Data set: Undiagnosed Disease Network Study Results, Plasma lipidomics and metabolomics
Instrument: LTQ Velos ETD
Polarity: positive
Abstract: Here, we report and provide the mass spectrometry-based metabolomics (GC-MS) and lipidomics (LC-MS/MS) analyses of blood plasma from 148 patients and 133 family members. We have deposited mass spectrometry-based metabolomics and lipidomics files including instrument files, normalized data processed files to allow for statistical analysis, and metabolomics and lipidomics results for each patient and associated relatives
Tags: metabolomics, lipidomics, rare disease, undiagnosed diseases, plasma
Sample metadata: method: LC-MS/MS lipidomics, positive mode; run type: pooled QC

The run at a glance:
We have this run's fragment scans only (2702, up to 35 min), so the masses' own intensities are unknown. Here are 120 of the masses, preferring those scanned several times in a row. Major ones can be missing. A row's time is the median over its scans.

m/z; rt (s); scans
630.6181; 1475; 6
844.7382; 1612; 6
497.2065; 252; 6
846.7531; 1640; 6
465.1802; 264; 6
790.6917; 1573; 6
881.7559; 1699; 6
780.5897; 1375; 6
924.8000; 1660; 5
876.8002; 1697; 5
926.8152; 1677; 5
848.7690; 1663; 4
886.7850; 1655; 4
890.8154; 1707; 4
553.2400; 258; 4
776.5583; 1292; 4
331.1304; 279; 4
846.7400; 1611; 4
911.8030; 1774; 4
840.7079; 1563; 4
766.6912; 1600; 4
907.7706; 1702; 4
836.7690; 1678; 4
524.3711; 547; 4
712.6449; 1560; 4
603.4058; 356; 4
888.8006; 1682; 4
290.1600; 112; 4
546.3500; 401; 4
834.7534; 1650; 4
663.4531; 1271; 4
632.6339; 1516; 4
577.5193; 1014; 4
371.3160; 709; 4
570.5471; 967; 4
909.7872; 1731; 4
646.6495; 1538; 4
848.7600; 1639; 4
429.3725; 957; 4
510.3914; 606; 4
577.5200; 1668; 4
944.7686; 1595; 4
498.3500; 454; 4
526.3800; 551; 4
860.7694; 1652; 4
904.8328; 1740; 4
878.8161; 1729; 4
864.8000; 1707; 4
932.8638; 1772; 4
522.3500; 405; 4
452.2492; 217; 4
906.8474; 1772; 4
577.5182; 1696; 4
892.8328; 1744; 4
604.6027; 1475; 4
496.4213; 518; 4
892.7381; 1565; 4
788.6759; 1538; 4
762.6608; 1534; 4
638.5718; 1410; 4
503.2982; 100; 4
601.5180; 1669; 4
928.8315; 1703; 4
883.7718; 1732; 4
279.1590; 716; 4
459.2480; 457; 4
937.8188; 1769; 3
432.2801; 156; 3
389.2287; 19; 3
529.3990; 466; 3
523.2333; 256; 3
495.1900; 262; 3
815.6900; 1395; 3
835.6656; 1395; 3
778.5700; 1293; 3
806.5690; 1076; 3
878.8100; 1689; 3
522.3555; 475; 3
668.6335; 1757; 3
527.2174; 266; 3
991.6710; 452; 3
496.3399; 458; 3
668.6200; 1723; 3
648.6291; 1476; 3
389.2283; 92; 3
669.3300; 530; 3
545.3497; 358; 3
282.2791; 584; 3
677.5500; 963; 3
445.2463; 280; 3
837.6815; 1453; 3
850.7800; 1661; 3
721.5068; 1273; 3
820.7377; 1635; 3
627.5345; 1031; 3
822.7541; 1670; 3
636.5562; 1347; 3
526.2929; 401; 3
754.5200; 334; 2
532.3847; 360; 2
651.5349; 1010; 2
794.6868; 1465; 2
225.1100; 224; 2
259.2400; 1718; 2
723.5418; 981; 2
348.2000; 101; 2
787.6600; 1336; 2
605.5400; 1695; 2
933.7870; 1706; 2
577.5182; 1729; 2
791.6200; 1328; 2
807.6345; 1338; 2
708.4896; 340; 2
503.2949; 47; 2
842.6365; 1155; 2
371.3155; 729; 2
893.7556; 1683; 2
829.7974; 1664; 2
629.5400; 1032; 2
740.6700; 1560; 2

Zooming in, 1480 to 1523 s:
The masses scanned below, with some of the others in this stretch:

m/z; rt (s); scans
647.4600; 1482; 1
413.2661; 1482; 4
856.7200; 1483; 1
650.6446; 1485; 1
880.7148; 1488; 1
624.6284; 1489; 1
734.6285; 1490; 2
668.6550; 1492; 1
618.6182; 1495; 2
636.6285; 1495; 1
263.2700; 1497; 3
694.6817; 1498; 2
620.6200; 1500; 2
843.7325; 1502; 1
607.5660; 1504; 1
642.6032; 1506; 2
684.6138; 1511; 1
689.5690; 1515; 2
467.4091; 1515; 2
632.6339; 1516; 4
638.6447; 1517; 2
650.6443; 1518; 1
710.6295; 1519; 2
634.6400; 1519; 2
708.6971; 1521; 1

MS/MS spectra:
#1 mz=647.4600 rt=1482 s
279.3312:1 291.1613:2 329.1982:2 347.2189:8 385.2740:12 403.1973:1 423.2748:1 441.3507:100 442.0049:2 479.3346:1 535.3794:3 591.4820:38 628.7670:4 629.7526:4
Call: [M+H]+ of C42H63O3P; best candidate, uncertain: Irgafos 168, CC(C)(C)c1ccc(OP(Oc2ccc(C(C)(C)C)cc2C(C)(C)C)Oc2ccc(C(C)(C)C)cc2C(C)(C)C)c(C(C)(C)C)c1. A better scan would help confirm this.
Possible structures for C42H63O3P [M+H]+ (probability): 0.56 Irgafos 168, CC(C)(C)c1ccc(OP(Oc2ccc(C(C)(C)C)cc2C(C)(C)C)Oc2ccc(C(C)(C)C)cc2C(C)(C)C)c(C(C)(C)C)c1 | 0.44 something else

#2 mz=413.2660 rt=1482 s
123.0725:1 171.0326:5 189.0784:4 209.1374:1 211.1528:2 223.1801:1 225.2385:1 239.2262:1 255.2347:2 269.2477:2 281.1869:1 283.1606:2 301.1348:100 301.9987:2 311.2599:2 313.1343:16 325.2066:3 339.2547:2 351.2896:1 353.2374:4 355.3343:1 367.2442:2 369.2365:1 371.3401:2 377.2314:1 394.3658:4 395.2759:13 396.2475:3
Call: Tentative composition C24H38NaO4+. Much of the strong signal is not assigned to this ion.

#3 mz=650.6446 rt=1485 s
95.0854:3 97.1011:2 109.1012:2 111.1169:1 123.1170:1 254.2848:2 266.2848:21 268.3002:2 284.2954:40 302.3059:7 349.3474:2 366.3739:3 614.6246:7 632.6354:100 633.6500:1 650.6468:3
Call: Tentatively the lipid Cer 42:1;O2 (C42H83NO3, [M+H]+).
Peaks: 266.2848: C18H36N+ | 284.2954: C18H38NO+ | 302.3059: C18H40NO2+ | 614.6246: C42H80NO+ (2 H2O lost) | 632.6354: C42H82NO2+ (H2O lost) | 650.6468: precursor

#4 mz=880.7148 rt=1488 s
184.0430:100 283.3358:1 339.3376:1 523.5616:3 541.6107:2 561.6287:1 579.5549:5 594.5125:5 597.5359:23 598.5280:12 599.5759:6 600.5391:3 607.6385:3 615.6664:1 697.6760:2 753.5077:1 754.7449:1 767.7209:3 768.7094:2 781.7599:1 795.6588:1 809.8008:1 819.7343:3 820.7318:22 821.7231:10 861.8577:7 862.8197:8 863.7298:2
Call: Tentative composition C52H99NO7P+.
Peaks: 597.5359: C37H74O3P+ | 599.5759: C41H75O2+

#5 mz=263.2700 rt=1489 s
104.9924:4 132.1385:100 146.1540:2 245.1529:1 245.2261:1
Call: Tentative composition C14H35N2O2+.
Peaks: 132.1385: C7H18NO+ (C7H17NO lost)

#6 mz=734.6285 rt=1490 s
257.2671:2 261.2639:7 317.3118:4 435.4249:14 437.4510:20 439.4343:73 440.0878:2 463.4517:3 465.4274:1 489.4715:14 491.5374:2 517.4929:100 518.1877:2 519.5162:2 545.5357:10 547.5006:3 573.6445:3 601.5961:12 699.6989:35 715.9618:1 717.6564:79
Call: Tentative composition C45H84NO6+. A better scan would help confirm this.

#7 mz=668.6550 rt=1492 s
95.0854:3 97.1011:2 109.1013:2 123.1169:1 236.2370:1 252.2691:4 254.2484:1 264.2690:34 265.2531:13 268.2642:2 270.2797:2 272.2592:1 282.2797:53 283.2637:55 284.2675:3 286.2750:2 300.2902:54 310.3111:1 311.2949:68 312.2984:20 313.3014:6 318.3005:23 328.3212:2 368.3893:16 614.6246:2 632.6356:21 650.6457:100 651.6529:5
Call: Likely the lipid Cer 42:0;O3 (C42H85NO4, [M+H]+).
Peaks: 252.2691: C17H34N+ | 264.2690: C18H34N+ | 265.2531: C18H33O+ | 282.2797: C18H36NO+ | 283.2637: C18H35O2+ | 300.2902: C18H38NO2+ | 311.2949: C20H39O2+ | 318.3005: C18H40NO3+ | 368.3893: C24H50NO+ | 632.6356: C42H82NO2+ (2 H2O lost) | 650.6457: C42H84NO3+ (H2O lost)

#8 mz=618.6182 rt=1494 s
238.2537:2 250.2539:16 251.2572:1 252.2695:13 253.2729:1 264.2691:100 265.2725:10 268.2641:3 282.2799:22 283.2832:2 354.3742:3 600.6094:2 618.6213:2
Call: The ion is C41H80NO2+. Class: Sphingolipids.
Peaks: 250.2539: C17H32N+ | 252.2695: C17H34N+ | 264.2691: C18H34N+ | 282.2799: C18H36NO+ | 618.6213: precursor

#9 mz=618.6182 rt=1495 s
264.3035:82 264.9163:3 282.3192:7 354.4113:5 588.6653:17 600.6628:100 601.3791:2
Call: The ion is C41H80NO2+. A better scan would help confirm this. Much of the strong signal is not assigned to this ion.

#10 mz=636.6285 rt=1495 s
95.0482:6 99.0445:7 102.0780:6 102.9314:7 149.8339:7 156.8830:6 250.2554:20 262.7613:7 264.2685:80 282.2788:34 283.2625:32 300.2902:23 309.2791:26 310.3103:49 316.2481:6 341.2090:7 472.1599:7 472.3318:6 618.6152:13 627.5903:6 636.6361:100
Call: ceramide; Cer 18:1;O2/23:0; C41H81NO3; [M+H]+.
Peaks: 95.0482: C6H7O+ | 99.0445: C5H7O2+ | 264.2685: C18H34N+ | 282.2788: C18H36NO+ | 283.2625: C18H35O2+ | 300.2902: C18H38NO2+ | 309.2791: C20H37O2+ | 310.3103: C20H40NO+ | 636.6361: precursor

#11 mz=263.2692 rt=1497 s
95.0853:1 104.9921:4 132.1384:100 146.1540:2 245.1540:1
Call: Tentative composition C14H35N2O2+.
Peaks: 132.1384: C7H18NO+ (C7H17NO lost)

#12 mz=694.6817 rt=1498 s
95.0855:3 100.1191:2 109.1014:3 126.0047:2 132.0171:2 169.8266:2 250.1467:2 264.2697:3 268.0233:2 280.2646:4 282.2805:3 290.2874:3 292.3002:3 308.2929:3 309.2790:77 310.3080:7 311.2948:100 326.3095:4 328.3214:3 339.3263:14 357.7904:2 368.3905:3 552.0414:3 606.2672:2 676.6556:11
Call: Tentative formulas, best first: C43H88N3O3+ 0.38.

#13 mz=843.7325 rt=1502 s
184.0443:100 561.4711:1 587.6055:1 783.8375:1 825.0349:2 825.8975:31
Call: Likely the lipid SM 44:1;O2 (C49H99N2O6P, [M+H]+). A better scan would help confirm this.

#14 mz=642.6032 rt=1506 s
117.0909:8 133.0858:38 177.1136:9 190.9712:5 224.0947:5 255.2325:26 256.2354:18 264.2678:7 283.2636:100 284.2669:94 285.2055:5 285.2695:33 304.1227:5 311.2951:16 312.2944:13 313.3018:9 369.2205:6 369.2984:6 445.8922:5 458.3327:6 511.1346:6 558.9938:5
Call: Tentative composition C39H80NO5+.
Peaks: 117.0909: C6H13O2+ | 255.2325: C16H31O2+ | 264.2678: C18H34N+ | 283.2636: C18H35O2+ | 285.2055: C16H29O4+ | 311.2951: C20H39O2+

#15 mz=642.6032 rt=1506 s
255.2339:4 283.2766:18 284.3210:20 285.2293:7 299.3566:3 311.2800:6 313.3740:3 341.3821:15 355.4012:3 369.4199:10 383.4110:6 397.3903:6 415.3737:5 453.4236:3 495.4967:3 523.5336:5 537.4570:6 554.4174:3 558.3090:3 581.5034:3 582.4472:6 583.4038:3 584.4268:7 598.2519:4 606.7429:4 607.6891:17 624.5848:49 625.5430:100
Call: Tentative composition C39H80NO5+.

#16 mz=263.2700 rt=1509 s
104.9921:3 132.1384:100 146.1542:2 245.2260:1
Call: Tentative composition C14H35N2O2+.
Peaks: 132.1384: C7H18NO+ (C7H17NO lost)

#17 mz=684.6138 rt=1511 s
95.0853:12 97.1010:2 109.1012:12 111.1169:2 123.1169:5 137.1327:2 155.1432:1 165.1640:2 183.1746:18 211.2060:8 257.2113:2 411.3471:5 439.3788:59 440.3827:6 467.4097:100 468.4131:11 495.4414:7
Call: [M+NH4]+ of TG 38:0, C41H78O6 (rule-based lipid annotation). Only the total of carbons and double bonds is known.
Peaks: 95.0853: C7H11+ | 109.1012: C8H13+ | 123.1169: C9H15+ | 183.1746: C12H23O+ | 211.2060: C14H27O+ | 411.3471: C25H47O4+ | 439.3788: C27H51O4+ | 467.4097: C29H55O4+ | 495.4414: C31H59O4+ (C10H23NO2 lost)

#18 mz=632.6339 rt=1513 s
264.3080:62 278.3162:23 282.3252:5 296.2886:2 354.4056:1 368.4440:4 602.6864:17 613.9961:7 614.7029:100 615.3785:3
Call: Tentative composition C42H82NO2+. A better scan would help confirm this. Much of the strong signal is not assigned to this ion.

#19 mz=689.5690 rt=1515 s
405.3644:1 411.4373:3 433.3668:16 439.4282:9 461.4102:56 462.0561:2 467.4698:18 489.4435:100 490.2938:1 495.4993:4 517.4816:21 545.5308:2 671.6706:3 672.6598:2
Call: Comes out with scan 17, and together they fit one molecule, C41H78O6, as [M+NH4]+ there and [M+Na]+ here. The ion is then C41H78NaO6+.

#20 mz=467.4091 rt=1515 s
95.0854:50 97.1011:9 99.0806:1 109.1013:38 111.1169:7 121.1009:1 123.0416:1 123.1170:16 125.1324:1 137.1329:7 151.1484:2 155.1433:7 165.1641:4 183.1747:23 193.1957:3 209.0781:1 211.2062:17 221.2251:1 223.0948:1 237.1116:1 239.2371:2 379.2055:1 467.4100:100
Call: Tentative composition C29H55O4+. Class: Glycerolipids.
Peaks: 95.0854: C7H11+ | 97.1011: C7H13+ | 109.1013: C8H13+ | 111.1169: C8H15+ | 123.1170: C9H15+ | 137.1329: C10H17+ | 155.1433: C10H19O+ | 165.1641: C12H21+ | 183.1747: C12H23O+ | 193.1957: C14H25+ | 211.2062: C14H27O+ | 239.2371: C16H31O+ | 467.4100: precursor

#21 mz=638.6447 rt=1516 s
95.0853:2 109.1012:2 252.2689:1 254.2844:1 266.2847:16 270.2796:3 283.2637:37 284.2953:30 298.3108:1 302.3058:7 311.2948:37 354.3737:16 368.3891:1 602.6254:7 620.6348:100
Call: Likely the lipid Cer 41:0;O2 (C41H83NO3, [M+H]+).
Peaks: 266.2847: C18H36N+ | 283.2637: C18H35O2+ | 284.2953: C18H38NO+ | 302.3058: C18H40NO2+ | 311.2948: C20H39O2+ | 354.3737: C23H48NO+ | 602.6254: C41H80NO+ (2 H2O lost) | 620.6348: C41H82NO2+ (H2O lost)

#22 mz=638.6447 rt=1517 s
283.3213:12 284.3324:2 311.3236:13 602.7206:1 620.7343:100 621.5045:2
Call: The ion is C41H84NO3+. A better scan would help confirm this. Much of the strong signal is not assigned to this ion.

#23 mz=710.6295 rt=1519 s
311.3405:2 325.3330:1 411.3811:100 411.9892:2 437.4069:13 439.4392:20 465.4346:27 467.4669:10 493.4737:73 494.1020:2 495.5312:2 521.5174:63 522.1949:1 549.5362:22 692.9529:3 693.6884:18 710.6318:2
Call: The ion is C43H84NO6+. A better scan would help confirm this.

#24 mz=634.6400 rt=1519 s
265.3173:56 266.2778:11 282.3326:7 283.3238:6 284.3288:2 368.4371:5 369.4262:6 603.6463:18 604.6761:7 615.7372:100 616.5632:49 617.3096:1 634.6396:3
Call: Tentative composition C42H82NO2+. The selected precursor is its M+2 isotope peak.

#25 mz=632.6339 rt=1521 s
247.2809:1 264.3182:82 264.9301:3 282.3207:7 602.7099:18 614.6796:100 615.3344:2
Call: The ion is C42H82NO2+. A better scan would help confirm this. Much of the strong signal is not assigned to this ion.

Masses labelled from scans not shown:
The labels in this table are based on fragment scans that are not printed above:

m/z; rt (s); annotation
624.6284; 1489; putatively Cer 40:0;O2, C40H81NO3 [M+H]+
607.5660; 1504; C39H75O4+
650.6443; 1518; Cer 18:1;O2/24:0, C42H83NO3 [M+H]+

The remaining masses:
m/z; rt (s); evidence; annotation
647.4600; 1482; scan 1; tentatively Irgafos 168, C42H63O3P [M+H]+, usually a lab contaminant
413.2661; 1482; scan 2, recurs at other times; tentatively C24H38NaO4+ (the spectrum may be mixed) (perhaps background, or a peak's tail)
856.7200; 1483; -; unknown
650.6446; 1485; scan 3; tentatively Cer 42:1;O2, C42H83NO3 [M+H]+
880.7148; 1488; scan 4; tentatively C52H99NO7P+
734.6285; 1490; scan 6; tentatively C45H84NO6+
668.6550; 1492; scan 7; likely Cer 42:0;O3, C42H85NO4 [M+H]+
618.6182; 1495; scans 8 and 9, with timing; probably [M+H-H2O]+ of the molecule that gives 636.6285 (Cer 18:1;O2/23:0)
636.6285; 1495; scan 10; Cer 18:1;O2/23:0, C41H81NO3 [M+H]+
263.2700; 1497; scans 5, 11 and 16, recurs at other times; tentatively C14H35N2O2+ (perhaps background, or a peak's tail)
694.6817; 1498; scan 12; unknown
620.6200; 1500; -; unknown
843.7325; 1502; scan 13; likely SM 44:1;O2, C49H99N2O6P [M+H]+
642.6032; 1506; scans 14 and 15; tentatively C39H80NO5+
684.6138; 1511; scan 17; TG 38:0, C41H78O6 [M+NH4]+
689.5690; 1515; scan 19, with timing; probably [M+Na]+ of the molecule that gives 684.6138 (TG 38:0)
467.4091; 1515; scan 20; tentatively C29H55O4+
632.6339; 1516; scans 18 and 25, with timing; probably [M+H-H2O]+ of the molecule that gives 650.6443 (Cer 18:1;O2/24:0)
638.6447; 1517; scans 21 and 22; likely Cer 41:0;O2, C41H83NO3 [M+H]+
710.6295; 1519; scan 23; probably C43H84NO6+
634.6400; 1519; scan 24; perhaps an isotope peak of C42H82NO2+
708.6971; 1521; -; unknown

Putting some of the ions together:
- At 1495 s, 2 masses probably come from one molecule, Cer 18:1;O2/23:0 (C41H81NO3): 636.6285 [M+H]+ and 618.6182 [M+H-H2O]+.
- At 1511 s, 2 masses probably come from one molecule, TG 38:0 (C41H78O6): 684.6138 [M+NH4]+ and 689.5690 [M+Na]+.
- At 1518 s, 2 masses probably come from one molecule, Cer 18:1;O2/24:0 (C42H83NO3): 650.6443 [M+H]+ and 632.6339 [M+H-H2O]+.